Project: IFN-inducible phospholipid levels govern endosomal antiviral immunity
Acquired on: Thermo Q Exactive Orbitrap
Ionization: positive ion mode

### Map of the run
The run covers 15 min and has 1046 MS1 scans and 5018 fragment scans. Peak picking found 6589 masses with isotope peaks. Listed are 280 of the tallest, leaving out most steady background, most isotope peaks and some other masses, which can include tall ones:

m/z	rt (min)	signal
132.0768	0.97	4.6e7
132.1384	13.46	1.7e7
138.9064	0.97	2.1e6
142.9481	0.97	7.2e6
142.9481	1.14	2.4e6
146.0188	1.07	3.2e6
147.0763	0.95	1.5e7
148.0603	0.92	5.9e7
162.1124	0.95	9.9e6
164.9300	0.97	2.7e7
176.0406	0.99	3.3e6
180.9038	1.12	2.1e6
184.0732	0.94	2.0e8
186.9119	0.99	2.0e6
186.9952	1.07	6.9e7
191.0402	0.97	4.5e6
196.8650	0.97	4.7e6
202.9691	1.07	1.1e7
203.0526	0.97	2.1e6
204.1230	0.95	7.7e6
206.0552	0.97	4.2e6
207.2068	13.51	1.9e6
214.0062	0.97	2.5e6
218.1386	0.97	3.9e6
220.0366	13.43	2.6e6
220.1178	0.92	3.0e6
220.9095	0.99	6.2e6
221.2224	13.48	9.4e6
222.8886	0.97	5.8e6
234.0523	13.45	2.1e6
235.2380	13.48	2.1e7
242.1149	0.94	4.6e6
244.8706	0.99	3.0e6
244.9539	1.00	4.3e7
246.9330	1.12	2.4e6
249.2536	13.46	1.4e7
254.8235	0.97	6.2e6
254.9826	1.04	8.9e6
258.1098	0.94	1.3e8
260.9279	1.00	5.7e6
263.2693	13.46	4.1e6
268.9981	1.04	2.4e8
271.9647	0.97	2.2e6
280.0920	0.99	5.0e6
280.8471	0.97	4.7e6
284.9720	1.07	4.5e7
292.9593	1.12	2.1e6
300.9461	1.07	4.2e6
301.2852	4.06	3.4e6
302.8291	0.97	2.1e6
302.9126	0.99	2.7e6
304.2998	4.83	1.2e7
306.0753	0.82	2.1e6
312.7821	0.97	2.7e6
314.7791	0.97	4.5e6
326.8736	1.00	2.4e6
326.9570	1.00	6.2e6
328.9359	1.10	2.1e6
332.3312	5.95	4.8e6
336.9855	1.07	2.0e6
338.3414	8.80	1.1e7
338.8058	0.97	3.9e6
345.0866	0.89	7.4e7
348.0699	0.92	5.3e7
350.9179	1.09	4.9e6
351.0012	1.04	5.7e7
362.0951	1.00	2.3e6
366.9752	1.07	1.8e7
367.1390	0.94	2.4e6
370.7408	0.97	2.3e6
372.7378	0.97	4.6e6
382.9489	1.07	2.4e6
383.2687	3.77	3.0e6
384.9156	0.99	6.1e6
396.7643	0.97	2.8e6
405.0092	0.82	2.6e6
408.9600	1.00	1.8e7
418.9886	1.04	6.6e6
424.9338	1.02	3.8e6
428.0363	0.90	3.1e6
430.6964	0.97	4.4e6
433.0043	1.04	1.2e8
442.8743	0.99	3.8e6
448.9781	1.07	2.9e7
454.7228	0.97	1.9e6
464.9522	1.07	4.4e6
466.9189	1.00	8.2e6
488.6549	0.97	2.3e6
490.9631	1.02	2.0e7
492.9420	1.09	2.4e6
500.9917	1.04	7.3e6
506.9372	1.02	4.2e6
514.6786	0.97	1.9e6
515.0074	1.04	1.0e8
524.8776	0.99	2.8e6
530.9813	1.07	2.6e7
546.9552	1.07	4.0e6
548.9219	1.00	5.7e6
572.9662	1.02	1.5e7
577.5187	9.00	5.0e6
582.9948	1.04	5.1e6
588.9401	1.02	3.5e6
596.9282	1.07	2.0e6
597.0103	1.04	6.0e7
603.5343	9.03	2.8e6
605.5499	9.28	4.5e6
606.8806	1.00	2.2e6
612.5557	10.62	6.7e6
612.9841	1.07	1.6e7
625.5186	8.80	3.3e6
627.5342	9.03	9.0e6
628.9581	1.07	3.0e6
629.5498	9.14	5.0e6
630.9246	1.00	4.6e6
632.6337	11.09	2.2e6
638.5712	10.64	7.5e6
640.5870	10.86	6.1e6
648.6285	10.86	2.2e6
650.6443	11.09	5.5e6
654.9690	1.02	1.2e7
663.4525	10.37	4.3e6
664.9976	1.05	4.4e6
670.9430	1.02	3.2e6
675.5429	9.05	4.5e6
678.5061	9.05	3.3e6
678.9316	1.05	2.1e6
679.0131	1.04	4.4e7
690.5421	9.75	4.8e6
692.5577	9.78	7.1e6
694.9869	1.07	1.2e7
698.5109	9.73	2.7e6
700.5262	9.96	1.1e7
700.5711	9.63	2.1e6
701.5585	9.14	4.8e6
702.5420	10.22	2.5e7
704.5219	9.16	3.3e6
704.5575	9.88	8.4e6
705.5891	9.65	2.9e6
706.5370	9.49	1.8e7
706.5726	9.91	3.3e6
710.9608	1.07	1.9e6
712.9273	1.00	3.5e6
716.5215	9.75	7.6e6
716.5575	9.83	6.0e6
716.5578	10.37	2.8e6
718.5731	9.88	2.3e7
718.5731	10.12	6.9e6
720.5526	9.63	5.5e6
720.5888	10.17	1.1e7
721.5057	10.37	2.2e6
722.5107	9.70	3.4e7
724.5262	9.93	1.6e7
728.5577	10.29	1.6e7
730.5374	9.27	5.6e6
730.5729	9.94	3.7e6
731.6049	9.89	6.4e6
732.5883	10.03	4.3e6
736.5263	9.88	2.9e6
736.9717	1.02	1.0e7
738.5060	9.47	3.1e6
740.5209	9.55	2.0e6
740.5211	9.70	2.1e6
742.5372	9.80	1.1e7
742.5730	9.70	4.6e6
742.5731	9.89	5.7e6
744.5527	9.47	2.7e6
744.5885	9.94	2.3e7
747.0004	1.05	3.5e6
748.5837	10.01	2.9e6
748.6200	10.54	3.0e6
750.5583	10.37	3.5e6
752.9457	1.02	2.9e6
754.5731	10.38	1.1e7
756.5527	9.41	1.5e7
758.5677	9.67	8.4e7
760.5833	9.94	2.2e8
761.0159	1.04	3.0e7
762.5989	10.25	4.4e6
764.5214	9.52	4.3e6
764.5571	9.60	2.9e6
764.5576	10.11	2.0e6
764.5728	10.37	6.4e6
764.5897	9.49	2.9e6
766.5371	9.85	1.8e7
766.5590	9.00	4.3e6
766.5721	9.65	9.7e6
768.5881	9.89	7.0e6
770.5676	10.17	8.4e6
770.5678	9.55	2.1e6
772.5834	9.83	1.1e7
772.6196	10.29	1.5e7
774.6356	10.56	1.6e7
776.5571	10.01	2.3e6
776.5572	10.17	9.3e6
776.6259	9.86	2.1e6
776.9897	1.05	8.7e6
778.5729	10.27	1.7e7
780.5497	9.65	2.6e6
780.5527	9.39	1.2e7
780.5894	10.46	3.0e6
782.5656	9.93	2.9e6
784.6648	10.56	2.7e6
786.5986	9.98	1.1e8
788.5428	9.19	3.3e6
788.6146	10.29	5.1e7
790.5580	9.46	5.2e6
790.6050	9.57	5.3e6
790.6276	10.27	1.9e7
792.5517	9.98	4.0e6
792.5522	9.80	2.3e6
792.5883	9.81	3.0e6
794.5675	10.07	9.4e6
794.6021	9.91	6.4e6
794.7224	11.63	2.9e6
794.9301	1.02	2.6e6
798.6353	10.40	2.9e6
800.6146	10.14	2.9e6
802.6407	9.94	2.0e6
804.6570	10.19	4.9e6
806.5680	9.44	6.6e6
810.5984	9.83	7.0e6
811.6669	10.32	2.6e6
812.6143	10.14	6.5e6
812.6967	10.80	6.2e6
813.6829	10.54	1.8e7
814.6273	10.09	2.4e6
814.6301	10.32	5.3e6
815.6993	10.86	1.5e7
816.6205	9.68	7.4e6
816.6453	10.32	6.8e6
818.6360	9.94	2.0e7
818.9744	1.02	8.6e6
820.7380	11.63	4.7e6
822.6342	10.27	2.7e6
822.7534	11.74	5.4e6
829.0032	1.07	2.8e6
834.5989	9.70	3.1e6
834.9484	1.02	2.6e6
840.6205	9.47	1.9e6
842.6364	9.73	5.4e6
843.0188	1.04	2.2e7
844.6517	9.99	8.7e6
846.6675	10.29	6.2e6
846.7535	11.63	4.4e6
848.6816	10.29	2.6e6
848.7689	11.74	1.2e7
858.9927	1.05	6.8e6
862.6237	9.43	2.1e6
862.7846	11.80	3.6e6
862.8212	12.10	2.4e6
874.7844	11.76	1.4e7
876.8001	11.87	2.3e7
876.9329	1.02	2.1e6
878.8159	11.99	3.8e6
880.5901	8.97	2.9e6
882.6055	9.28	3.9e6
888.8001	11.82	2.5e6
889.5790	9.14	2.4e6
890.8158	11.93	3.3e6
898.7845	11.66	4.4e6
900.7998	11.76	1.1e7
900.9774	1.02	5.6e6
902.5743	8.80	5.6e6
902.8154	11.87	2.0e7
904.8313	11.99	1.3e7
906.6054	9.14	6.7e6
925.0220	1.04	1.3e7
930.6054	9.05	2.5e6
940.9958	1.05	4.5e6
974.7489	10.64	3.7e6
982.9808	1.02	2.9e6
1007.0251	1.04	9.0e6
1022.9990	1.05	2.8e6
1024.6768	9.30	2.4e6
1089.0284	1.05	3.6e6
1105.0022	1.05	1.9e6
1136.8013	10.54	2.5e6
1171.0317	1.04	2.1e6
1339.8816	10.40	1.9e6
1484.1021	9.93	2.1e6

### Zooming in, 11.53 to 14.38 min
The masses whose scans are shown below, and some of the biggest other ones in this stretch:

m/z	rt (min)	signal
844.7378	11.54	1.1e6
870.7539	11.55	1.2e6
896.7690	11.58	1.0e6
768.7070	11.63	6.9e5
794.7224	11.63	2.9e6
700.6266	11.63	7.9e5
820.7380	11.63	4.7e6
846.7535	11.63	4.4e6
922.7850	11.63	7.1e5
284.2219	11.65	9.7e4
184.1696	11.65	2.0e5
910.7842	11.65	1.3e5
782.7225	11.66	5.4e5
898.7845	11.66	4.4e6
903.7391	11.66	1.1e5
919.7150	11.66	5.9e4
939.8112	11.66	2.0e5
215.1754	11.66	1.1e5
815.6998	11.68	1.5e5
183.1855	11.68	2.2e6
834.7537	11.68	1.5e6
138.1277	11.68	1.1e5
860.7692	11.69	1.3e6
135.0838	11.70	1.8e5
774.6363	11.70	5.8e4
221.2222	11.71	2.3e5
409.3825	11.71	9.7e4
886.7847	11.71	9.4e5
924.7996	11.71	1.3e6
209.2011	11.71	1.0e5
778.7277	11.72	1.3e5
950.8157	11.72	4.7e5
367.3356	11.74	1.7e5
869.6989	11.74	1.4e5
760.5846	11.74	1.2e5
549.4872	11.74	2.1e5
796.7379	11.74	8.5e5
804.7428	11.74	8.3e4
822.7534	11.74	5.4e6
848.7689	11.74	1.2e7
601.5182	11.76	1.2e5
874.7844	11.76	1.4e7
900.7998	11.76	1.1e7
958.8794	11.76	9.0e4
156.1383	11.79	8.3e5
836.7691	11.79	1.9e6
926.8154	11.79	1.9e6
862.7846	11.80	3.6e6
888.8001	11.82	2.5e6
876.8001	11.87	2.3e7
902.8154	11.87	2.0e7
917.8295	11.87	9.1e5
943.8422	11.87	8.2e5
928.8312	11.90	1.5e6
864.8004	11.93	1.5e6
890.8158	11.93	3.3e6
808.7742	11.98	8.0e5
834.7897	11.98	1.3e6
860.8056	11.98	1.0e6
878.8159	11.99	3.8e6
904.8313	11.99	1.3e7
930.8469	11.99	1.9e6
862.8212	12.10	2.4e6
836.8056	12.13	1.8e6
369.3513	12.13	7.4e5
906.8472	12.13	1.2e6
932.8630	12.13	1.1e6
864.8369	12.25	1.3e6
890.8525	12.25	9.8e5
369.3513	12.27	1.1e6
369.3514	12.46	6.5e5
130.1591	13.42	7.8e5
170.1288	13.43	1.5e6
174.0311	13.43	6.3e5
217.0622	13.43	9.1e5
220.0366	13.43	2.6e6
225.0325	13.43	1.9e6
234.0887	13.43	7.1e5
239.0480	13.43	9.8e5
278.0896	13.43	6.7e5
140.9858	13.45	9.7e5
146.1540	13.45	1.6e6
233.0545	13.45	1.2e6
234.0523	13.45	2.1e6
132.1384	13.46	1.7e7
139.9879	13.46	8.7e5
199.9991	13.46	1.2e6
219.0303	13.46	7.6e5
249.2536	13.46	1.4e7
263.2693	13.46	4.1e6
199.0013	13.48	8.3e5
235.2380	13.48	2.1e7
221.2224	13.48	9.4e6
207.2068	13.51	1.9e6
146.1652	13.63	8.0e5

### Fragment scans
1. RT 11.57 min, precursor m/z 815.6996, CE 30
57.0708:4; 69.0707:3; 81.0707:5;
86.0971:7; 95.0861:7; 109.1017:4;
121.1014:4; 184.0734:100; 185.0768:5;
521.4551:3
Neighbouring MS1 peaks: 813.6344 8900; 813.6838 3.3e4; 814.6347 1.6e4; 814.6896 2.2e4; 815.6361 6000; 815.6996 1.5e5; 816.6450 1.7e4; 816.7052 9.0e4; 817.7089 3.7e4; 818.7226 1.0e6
Likely the lipid SM 42:1;O2 (C47H95N2O6P, [M+H]+). Confidence 0.87.
Fragment ions:
  81.0707: C6H9+
  86.0971: C5H12N+
  95.0861: C7H11+
  109.1017: C8H13+
  184.0734: C5H15NO4P+

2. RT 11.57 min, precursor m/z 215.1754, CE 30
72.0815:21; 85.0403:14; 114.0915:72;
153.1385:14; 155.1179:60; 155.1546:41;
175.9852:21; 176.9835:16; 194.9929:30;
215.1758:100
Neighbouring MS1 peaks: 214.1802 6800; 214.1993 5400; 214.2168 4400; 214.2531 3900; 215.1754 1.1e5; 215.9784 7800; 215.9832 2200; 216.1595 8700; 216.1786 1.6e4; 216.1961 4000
C11H23N2O2+; most likely C11H22N2O2 as [M+H]+. No structure assigned. Confidence 0.94.
Fragment ions:
  72.0815: C4H10N+
  85.0403: C3H5N2O+
  114.0915: C6H12NO+
  153.1385: C9H17N2+ loss of C2H6O2
  155.1179: C8H15N2O+ loss of C3H8O
  155.1546: C9H19N2+ loss of C2H4O2
  215.1758: C11H23N2O2+ precursor
Chance of each structure for C11H22N2O2 [M+H]+:
  0.11 CC(=O)CC(C)NCCCCNC(C)=O
  0.06 N-(4-acetamidobutyl)pentanamide, CCCCC(=O)NCCCCNC(C)=O (in silico)
  0.83 something else

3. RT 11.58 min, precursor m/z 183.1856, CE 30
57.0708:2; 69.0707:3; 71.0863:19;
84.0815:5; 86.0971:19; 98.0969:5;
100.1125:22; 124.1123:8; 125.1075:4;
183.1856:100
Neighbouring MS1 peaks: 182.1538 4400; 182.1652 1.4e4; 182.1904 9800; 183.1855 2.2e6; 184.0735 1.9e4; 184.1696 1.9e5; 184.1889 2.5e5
Ion formula C11H23N2+; adduct and structure open. Confidence 0.99.
Fragment ions:
  57.0708: C4H9+
  69.0707: C5H9+
  71.0863: C5H11+
  84.0815: C5H10N+ loss of C6H13N
  86.0971: C5H12N+ loss of C6H11N
  98.0969: C6H12N+ loss of C5H11N
  100.1125: C6H14N+ loss of C5H9N
  124.1123: C8H14N+ loss of C3H9N
  125.1075: C7H13N2+ loss of C4H10
  183.1856: C11H23N2+ precursor

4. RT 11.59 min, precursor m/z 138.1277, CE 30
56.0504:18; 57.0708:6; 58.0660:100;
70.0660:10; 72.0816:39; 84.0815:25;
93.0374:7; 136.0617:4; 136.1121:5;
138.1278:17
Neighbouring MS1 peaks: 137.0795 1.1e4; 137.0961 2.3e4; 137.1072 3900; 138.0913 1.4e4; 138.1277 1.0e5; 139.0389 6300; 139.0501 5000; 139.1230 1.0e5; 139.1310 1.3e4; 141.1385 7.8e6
Ion formula C9H16N+; adduct and structure open. Confidence 0.99.
Fragment ions:
  56.0504: C3H6N+ loss of C6H10
  57.0708: C4H9+ loss of C5H7N
  58.0660: C3H8N+ loss of C6H8
  70.0660: C4H8N+ loss of C5H8
  72.0816: C4H10N+ loss of C5H6
  84.0815: C5H10N+ loss of C4H6
  138.1278: C9H16N+ precursor

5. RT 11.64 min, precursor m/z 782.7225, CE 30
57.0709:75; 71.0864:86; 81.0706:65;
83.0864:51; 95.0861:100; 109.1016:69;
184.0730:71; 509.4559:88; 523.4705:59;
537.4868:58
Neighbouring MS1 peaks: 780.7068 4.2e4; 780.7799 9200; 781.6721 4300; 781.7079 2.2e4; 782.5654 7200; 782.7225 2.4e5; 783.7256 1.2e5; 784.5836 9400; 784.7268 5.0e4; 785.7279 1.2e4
The ion is best explained as C48H96NO6+.
Fragment ions:
  57.0709: C4H9+
  71.0864: C5H11+
  81.0706: C6H9+
  83.0864: C6H11+
  95.0861: C7H11+
  109.1016: C8H13+

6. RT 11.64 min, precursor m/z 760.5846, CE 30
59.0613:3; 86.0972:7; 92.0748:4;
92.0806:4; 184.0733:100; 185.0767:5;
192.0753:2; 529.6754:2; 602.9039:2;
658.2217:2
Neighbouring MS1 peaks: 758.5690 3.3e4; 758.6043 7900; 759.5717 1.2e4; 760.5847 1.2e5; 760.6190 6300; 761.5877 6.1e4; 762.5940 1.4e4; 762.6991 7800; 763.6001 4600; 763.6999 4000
Level 3: PC 34:1 | C42H82NO8P | [M+H]+.
Fragment ions:
  86.0972: C5H12N+
  184.0733: C5H15NO4P+

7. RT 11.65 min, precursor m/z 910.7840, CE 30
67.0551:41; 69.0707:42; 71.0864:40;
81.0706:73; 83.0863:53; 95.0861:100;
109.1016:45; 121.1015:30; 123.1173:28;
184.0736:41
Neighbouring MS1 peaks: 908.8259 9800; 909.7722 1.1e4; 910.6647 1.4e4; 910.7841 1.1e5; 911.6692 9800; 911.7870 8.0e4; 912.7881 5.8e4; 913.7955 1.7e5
By mass alone: 123.1173 C9H15+, 121.1015 C9H13+, 109.1016 C8H13+, 95.0861 C7H11+, 83.0863 C6H11+, 81.0706 C6H9+, 71.0864 C5H11+, 69.0707 C5H9+, 67.0551 C5H7+. Formula: undetermined. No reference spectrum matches.

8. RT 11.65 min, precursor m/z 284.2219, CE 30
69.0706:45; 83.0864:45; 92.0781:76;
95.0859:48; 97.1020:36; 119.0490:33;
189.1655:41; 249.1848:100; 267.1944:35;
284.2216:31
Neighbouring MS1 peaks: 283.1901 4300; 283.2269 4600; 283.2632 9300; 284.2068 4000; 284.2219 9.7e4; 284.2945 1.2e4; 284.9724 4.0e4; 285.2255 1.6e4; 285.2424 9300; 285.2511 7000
Ion formula C16H30NO3+; adduct and structure open. Confidence 0.98.
Fragment ions:
  69.0706: C5H9+
  83.0864: C6H11+
  95.0859: C7H11+
  97.1020: C7H13+
  119.0490: C8H7O+
  189.1655: C14H21+
  249.1848: C16H25O2+ loss of H2O + NH3
  284.2216: C16H30NO3+ precursor

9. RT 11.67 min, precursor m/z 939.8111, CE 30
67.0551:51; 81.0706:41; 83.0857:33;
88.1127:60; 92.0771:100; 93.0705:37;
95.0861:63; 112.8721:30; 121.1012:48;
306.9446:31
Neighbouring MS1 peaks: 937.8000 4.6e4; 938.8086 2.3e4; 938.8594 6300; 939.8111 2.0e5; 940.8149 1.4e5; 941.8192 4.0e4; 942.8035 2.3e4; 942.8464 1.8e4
Ion formula C59H107N2O6+; adduct and structure open. Another ion of the same compound would help confirm this. Confidence 0.91.
Fragment ions:
  67.0551: C5H7+
  81.0706: C6H9+
  83.0857: C6H11+
  88.1127: C5H14N+
  93.0705: C7H9+
  95.0861: C7H11+
  121.1012: C9H13+

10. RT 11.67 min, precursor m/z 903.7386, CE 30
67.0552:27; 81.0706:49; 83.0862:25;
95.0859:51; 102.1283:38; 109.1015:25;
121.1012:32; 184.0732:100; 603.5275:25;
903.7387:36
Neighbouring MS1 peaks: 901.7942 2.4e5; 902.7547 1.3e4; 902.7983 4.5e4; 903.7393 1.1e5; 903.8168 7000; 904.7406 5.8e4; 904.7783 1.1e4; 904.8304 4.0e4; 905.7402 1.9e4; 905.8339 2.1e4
By mass alone: 121.1012 C9H13+, 109.1015 C8H13+, 102.1283 C6H16N+, 95.0859 C7H11+, 83.0862 C6H11+, 81.0706 C6H9+, 67.0552 C5H7+. Formula: undetermined. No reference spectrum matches.

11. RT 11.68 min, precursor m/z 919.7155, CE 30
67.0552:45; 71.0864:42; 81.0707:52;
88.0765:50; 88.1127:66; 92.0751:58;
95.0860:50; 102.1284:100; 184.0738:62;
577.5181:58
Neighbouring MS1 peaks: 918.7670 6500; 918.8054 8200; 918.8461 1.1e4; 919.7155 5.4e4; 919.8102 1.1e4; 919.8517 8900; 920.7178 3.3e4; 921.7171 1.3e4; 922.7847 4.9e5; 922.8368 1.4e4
By mass alone: 102.1284 C6H16N+, 95.0860 C7H11+, 88.1127 C5H14N+, 88.0765 C4H10NO+, 81.0707 C6H9+, 71.0864 C5H11+. Formula: undetermined. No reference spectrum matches.

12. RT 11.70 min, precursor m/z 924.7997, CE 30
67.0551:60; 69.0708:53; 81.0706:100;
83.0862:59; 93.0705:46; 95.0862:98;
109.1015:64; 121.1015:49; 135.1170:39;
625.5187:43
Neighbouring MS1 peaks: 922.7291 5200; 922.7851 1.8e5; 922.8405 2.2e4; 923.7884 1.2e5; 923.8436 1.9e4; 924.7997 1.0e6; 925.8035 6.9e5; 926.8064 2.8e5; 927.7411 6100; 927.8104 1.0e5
Lipid: TG 56:6 (C59H102O6, [M+NH4]+).
Fragment ions:
  67.0551: C5H7+
  69.0708: C5H9+
  81.0706: C6H9+
  83.0862: C6H11+
  93.0705: C7H9+
  95.0862: C7H11+
  109.1015: C8H13+
  121.1015: C9H13+
  135.1170: C10H15+
  625.5187: C41H69O4+

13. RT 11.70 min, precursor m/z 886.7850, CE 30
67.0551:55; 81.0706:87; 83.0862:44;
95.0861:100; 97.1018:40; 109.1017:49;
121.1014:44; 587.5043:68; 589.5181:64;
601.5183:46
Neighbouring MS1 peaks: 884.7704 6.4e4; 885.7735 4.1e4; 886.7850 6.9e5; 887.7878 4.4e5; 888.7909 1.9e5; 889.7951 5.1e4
Level 3: TG 53:4 | C56H100O6 | [M+NH4]+.
Fragment ions:
  67.0551: C5H7+
  81.0706: C6H9+
  83.0862: C6H11+
  95.0861: C7H11+
  97.1018: C7H13+
  109.1017: C8H13+
  121.1014: C9H13+
  587.5043: C38H67O4+

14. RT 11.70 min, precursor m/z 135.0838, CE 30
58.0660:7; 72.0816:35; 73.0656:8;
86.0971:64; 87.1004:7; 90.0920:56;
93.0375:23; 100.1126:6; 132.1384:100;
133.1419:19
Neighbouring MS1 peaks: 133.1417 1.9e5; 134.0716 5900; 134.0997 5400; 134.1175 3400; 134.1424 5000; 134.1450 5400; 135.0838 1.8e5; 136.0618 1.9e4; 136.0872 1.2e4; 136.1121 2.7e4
Neutral losses: C3H6 to 93.0375. By mass alone: 73.0656 C4H9O+, 72.0816 C4H10N+, 58.0660 C3H8N+. Formula: undetermined. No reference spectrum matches.

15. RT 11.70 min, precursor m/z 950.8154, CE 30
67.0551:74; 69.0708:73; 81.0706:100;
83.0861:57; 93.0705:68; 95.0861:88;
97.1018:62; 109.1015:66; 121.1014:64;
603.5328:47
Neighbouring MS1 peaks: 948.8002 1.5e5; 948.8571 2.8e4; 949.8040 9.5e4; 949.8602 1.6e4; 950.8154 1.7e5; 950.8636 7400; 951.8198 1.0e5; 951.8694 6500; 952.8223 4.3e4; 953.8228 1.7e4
triacylglycerol; TG 58:7; C61H104O6; [M+NH4]+.
Fragment ions:
  67.0551: C5H7+
  69.0708: C5H9+
  81.0706: C6H9+
  83.0861: C6H11+
  93.0705: C7H9+
  95.0861: C7H11+
  97.1018: C7H13+
  109.1015: C8H13+
  121.1014: C9H13+

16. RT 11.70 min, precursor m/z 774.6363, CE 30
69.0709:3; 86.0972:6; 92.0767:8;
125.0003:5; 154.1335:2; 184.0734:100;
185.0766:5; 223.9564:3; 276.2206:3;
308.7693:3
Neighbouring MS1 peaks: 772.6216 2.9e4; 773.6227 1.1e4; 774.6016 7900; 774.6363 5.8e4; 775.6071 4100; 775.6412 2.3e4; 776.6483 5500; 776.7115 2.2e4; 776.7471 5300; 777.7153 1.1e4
[M+H]+ of PC O-36:1, C44H88NO7P (rule-based lipid annotation). Only the total of carbons and double bonds is known.
Fragment ions:
  86.0972: C5H12N+
  125.0003: C2H6O4P+
  184.0734: C5H15NO4P+

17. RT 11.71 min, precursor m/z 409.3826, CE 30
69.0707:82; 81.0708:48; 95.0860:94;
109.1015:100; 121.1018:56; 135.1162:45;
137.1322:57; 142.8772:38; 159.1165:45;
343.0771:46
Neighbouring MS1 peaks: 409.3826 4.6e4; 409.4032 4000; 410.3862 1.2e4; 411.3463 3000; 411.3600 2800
Ion formula C30H49+; adduct and structure open. Confidence 0.97.
Fragment ions:
  69.0707: C5H9+
  81.0708: C6H9+
  95.0860: C7H11+
  109.1015: C8H13+
  121.1018: C9H13+
  137.1322: C10H17+
  159.1165: C12H15+

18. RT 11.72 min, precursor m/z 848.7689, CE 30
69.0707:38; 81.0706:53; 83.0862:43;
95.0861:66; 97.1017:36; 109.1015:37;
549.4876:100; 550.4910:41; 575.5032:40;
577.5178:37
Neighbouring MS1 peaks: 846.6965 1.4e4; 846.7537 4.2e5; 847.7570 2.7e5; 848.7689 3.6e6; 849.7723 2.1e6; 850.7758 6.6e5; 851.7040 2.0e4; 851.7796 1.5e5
[M+NH4]+ of TG 50:2, C53H98O6 (rule-based lipid annotation).
Fragment ions:
  69.0707: C5H9+
  81.0706: C6H9+
  83.0862: C6H11+
  95.0861: C7H11+
  97.1017: C7H13+
  109.1015: C8H13+
  549.4876: C35H65O4+
  575.5032: C37H67O4+

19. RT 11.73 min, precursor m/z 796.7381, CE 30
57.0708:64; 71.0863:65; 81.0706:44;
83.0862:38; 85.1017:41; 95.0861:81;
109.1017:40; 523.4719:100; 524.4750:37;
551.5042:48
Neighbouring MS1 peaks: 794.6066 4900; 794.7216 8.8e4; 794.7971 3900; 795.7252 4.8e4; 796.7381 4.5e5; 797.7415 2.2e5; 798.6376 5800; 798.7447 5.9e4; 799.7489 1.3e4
[M+NH4]+ of TG 46:0, C49H94O6 (rule-based lipid annotation).
Fragment ions:
  57.0708: C4H9+
  71.0863: C5H11+
  81.0706: C6H9+
  83.0862: C6H11+
  85.1017: C6H13+
  95.0861: C7H11+
  109.1017: C8H13+
  523.4719: C33H63O4+
  551.5042: C35H67O4+

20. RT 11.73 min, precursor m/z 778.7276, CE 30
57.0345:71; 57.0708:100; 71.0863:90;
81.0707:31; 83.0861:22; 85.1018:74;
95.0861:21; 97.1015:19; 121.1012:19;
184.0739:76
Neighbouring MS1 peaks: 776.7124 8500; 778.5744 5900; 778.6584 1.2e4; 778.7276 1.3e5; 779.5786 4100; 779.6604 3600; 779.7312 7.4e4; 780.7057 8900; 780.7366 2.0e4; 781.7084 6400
By mass alone: 121.1012 C9H13+, 97.1015 C7H13+, 95.0861 C7H11+, 85.1018 C6H13+, 83.0861 C6H11+, 81.0707 C6H9+, 71.0863 C5H11+, 57.0708 C4H9+. Formula: undetermined. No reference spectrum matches.

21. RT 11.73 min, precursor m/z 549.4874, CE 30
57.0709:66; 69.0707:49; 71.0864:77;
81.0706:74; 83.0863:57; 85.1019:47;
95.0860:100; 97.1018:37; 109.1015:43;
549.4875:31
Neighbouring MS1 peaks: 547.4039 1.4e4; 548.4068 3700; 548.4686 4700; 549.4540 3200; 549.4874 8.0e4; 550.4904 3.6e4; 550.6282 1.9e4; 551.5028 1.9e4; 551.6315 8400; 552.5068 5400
Elutes with scan 18, whose fragments include this mass, so it may be a piece formed before the scan. From this scan alone: C35H65O4+; most likely C35H66O5 as [M+H-H2O]+. No structure assigned. Confidence 0.95.
Fragment ions:
  57.0709: C4H9+
  69.0707: C5H9+
  71.0864: C5H11+
  81.0706: C6H9+
  83.0863: C6H11+
  85.1019: C6H13+
  95.0860: C7H11+
  97.1018: C7H13+
  109.1015: C8H13+
  549.4875: C35H65O4+ precursor

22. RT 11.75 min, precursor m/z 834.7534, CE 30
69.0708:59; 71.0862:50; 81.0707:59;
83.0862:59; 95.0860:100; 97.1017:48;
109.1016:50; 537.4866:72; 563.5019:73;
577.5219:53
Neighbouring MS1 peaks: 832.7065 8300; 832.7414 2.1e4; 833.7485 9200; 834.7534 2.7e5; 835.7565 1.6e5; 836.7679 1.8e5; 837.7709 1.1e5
Lipid: TG 49:2 (C52H96O6, [M+NH4]+). Sum composition; the individual chains are not resolved.
Fragment ions:
  69.0708: C5H9+
  71.0862: C5H11+
  81.0707: C6H9+
  83.0862: C6H11+
  95.0860: C7H11+
  97.1017: C7H13+
  109.1016: C8H13+
  577.5219: C37H69O4+

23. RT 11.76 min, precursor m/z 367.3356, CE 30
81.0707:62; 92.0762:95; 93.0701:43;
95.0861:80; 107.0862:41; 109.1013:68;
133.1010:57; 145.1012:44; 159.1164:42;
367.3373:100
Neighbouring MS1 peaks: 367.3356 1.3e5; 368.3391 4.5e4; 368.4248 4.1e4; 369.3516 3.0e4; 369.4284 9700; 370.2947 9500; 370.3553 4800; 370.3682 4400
Ion formula probably C27H43+. Confidence 0.79.
Fragment ions:
  81.0707: C6H9+
  93.0701: C7H9+
  95.0861: C7H11+
  107.0862: C8H11+
  109.1013: C8H13+
  133.1010: C10H13+
  145.1012: C11H13+
  367.3373: C27H43+ precursor
Chance of each structure:
  0.08 CC(C)=CCCC(C)C1CCC2C3CC=C4C=CCCC4(C)C3CCC12C as [M+H]+
  0.04 CC(C)CCCC(C)C1CCC2C3C(O)CC4=CC(O)CCC4(C)C3CCC12C as [M+H-2H2O]+ (in silico)
  0.88 something else

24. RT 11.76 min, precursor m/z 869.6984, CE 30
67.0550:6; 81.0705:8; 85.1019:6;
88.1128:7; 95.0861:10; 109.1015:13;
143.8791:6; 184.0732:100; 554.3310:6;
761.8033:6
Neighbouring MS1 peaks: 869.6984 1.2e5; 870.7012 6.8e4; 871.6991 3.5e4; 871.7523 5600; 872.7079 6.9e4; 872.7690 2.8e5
Elutes with scan 18, and together they fit one molecule, C53H98O6, as [M+NH4]+ there and [M+K]+ here. Without that clue: By mass alone: 109.1015 C8H13+, 95.0861 C7H11+, 88.1128 C5H14N+, 85.1019 C6H13+, 81.0705 C6H9+, 67.0550 C5H7+. Formula: undetermined. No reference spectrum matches.

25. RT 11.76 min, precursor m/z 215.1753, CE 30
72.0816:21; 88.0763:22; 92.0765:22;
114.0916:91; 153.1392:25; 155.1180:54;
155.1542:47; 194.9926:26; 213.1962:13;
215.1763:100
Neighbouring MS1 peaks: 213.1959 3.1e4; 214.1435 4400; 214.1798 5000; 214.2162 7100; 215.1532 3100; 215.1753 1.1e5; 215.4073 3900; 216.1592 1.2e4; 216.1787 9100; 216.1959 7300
C11H23N2O2+; most likely C11H22N2O2 as [M+H]+. No structure assigned. Confidence 0.92.
Fragment ions:
  72.0816: C4H10N+
  88.0763: C4H10NO+
  114.0916: C6H12NO+
  153.1392: C9H17N2+ loss of C2H6O2
  155.1180: C8H15N2O+ loss of C3H8O
  155.1542: C9H19N2+ loss of C2H4O2
  215.1763: C11H23N2O2+ precursor
Chance of each structure for C11H22N2O2 [M+H]+:
  0.11 CC(=O)CC(C)NCCCCNC(C)=O
  0.06 N-(4-acetamidobutyl)pentanamide, CCCCC(=O)NCCCCNC(C)=O (in silico)
  0.83 something else

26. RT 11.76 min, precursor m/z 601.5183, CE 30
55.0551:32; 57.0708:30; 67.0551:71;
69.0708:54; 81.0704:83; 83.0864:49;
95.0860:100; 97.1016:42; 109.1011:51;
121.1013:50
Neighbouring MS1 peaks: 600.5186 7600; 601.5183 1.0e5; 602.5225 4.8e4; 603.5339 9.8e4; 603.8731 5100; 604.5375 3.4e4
Ion formula C39H69O4+; adduct and structure open. Confidence 0.99. Class: Glycerolipids.
Fragment ions:
  55.0551: C4H7+
  57.0708: C4H9+
  67.0551: C5H7+
  69.0708: C5H9+
  81.0704: C6H9+
  83.0864: C6H11+
  95.0860: C7H11+
  97.1016: C7H13+
  109.1011: C8H13+
  121.1013: C9H13+

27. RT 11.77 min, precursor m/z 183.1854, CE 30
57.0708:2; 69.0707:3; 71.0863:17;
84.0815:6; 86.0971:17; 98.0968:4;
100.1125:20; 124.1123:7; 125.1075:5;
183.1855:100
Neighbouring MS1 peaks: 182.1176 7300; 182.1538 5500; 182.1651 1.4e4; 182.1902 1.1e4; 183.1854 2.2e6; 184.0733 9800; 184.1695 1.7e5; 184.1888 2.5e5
Ion formula C11H23N2+; adduct and structure open. Confidence 0.99.
Fragment ions:
  57.0708: C4H9+
  69.0707: C5H9+
  71.0863: C5H11+
  84.0815: C5H10N+ loss of C6H13N
  86.0971: C5H12N+ loss of C6H11N
  98.0968: C6H12N+ loss of C5H11N
  100.1125: C6H14N+ loss of C5H9N
  124.1123: C8H14N+ loss of C3H9N
  125.1075: C7H13N2+ loss of C4H10
  183.1855: C11H23N2+ precursor

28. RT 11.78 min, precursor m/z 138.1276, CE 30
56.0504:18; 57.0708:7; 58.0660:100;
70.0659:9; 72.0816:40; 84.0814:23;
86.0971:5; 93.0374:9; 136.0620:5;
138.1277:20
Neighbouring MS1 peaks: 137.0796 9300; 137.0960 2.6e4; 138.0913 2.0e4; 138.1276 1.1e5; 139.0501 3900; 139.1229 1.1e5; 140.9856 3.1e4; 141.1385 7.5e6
Ion formula C9H16N+; adduct and structure open. Confidence 0.99.
Fragment ions:
  56.0504: C3H6N+ loss of C6H10
  57.0708: C4H9+ loss of C5H7N
  58.0660: C3H8N+ loss of C6H8
  70.0659: C4H8N+ loss of C5H8
  72.0816: C4H10N+ loss of C5H6
  84.0814: C5H10N+ loss of C4H6
  86.0971: C5H12N+ loss of C4H4
  138.1277: C9H16N+ precursor

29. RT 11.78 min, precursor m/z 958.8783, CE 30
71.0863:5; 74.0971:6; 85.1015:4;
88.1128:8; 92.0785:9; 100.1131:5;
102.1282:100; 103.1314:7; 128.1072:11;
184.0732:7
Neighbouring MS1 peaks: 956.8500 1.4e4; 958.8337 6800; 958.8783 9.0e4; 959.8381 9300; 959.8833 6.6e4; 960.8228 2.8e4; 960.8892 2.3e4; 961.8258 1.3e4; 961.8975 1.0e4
By mass alone: 102.1282 C6H16N+, 88.1128 C5H14N+, 74.0971 C4H12N+. Formula: undetermined. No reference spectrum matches.

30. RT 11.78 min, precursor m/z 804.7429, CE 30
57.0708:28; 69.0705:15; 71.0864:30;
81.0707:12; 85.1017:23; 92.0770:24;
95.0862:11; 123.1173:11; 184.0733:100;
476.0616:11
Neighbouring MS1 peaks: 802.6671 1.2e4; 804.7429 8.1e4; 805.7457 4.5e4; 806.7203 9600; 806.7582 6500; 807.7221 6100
By mass alone: 123.1173 C9H15+, 95.0862 C7H11+, 85.1017 C6H13+, 81.0707 C6H9+, 71.0864 C5H11+, 69.0705 C5H9+, 57.0708 C4H9+. Formula: undetermined. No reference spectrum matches.

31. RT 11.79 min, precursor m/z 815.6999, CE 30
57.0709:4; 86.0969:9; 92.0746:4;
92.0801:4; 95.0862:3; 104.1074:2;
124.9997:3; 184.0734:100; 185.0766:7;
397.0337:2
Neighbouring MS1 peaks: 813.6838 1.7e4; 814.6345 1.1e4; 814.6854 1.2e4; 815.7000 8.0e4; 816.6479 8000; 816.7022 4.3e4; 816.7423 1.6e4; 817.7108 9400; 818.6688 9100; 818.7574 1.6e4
Lipid: SM 42:1;O2 (C47H95N2O6P, [M+H]+).
Fragment ions:
  86.0969: C5H12N+
  184.0734: C5H15NO4P+

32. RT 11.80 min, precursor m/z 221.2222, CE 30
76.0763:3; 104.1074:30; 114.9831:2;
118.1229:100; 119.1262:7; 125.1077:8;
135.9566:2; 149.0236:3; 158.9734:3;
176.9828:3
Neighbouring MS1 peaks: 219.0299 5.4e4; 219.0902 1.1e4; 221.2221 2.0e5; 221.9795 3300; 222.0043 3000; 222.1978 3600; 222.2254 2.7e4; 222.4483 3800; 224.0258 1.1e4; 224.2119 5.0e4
By mass alone: 118.1229 C6H16NO+, 104.1074 C5H14NO+. Often a marker: 104.1074 (choline); isomers are possible. Formula: undetermined. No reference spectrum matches.

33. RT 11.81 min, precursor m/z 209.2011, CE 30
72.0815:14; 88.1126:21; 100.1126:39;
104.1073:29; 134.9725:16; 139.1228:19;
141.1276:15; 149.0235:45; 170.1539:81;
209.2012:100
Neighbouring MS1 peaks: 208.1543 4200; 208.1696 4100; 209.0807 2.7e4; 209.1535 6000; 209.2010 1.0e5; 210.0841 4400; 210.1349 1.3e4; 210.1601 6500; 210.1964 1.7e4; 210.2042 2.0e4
Ion formula probably C13H25N2+. The call may need more than this one scan.

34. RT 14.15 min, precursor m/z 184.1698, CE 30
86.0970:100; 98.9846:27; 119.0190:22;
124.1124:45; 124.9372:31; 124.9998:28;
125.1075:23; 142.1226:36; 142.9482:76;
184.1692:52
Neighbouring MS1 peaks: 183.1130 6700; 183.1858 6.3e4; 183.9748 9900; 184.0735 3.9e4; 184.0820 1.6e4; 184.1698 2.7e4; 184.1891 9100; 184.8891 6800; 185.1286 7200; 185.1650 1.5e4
Ion formula probably C11H22NO+. Confidence 0.73. The spectrum may be mixed.
Fragment ions:
  86.0970: C5H12N+ loss of C6H10O
  124.1124: C8H14N+ loss of C3H8O
  142.1226: C8H16NO+ loss of C3H6
  184.1692: C11H22NO+ precursor
Chance of each structure for C11H21NO [M+H]+:
  0.10 1-piperidin-1-ylhexan-1-one, CCCCCC(=O)N1CCCCC1
  0.05 C=CCCCNC(=O)C(C)C(C)C (in silico)
  0.85 something else

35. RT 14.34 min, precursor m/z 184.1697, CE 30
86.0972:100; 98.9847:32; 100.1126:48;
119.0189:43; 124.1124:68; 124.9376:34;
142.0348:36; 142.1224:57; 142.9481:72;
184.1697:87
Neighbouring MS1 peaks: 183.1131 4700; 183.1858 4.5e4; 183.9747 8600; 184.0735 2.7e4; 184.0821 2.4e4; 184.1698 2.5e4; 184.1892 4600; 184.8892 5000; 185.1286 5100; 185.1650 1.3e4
C11H22NO+; most likely C11H21NO as [M+H]+. No structure assigned. The spectrum may be mixed.

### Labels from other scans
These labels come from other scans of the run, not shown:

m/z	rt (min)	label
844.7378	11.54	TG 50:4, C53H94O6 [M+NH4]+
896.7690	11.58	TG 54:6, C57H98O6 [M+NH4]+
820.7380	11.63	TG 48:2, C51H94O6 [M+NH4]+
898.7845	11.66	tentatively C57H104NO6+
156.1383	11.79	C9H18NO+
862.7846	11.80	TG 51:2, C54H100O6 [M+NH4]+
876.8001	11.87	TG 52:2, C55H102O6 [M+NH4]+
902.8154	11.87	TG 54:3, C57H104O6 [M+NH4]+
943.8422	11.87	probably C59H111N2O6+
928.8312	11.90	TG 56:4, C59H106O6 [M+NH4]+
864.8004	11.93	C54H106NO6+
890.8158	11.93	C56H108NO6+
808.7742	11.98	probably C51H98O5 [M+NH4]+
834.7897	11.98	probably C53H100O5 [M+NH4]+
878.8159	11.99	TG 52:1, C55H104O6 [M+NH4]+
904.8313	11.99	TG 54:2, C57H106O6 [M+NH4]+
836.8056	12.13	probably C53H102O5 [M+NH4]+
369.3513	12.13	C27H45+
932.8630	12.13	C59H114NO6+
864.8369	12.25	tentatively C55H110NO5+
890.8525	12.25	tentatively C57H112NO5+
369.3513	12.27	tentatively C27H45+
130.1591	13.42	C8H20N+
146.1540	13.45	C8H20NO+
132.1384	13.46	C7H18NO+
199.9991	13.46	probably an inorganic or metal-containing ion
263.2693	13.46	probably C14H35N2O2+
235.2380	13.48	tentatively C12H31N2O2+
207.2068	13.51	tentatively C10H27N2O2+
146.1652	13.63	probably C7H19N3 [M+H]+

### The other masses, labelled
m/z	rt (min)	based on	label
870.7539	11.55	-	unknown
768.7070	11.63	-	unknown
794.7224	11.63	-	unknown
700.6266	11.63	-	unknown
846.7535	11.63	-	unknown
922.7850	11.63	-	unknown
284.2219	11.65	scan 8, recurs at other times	C16H30NO3+ (perhaps background, or a peak's tail)
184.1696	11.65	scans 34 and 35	probably C11H21NO [M+H]+ (the spectrum may be mixed)
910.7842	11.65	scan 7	unknown
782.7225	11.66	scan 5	C48H96NO6+
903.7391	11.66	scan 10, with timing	probably [M+Na]+ of the molecule that gives 898.7845 (tentatively C57H100O6)
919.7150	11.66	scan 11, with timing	probably [M+K]+ of the molecule that gives 898.7845 (tentatively C57H100O6)
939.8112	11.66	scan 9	probably C59H107N2O6+
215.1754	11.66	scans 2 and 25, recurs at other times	probably C11H22N2O2 [M+H]+ (perhaps background, or a peak's tail)
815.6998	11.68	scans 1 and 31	likely SM 42:1;O2, C47H95N2O6P [M+H]+
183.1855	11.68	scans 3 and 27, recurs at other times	C11H23N2+ (perhaps background, or a peak's tail)
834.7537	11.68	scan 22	TG 49:2, C52H96O6 [M+NH4]+
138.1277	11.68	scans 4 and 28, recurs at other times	C9H16N+ (perhaps background, or a peak's tail)
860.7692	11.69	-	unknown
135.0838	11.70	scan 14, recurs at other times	unknown (perhaps background, or a peak's tail)
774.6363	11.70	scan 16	PC O-36:1, C44H88NO7P [M+H]+
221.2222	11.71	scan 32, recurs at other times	unknown (perhaps background, or a peak's tail)
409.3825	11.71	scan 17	C30H49+
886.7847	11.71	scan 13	TG 53:4, C56H100O6 [M+NH4]+
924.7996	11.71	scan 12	TG 56:6, C59H102O6 [M+NH4]+
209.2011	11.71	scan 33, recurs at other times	tentatively C13H25N2+ (perhaps background, or a peak's tail)
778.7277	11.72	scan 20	unknown
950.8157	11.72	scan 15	TG 58:7, C61H104O6 [M+NH4]+
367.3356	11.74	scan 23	tentatively C27H43+
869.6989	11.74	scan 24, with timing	probably [M+K]+ of the molecule that gives 848.7689 (TG 50:2)
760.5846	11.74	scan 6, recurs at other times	PC 34:1, C42H82NO8P [M+H]+ (perhaps background, or a peak's tail)
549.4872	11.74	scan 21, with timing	C35H65O4+, probably an in-source fragment of the molecule that gives 848.7689 (TG 50:2)
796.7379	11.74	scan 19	TG 46:0, C49H94O6 [M+NH4]+
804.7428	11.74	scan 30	unknown
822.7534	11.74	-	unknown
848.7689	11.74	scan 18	TG 50:2, C53H98O6 [M+NH4]+
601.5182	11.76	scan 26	C39H69O4+
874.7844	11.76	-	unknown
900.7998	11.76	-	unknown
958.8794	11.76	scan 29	unknown
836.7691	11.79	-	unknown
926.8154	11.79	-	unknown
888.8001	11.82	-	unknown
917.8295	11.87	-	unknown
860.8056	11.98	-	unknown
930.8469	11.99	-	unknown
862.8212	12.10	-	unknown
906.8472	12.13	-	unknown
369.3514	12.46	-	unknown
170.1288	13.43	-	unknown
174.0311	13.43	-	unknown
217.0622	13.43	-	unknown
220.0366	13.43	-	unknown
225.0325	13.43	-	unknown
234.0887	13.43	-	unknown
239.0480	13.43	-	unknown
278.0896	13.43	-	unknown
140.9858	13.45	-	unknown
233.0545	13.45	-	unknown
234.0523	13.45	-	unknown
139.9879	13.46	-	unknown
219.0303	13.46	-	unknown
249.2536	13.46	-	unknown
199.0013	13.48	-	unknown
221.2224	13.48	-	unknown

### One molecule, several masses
- At 11.66 min, 3 masses probably come from one molecule, C57H100O6: 898.7845 [M+NH4]+, 903.7391 [M+Na]+ and 919.7150 [M+K]+.
- At 11.74 min, 3 masses probably come from one molecule, TG 50:2 (C53H98O6): 848.7689 [M+NH4]+, 869.6989 [M+K]+ and 549.4872 fragment.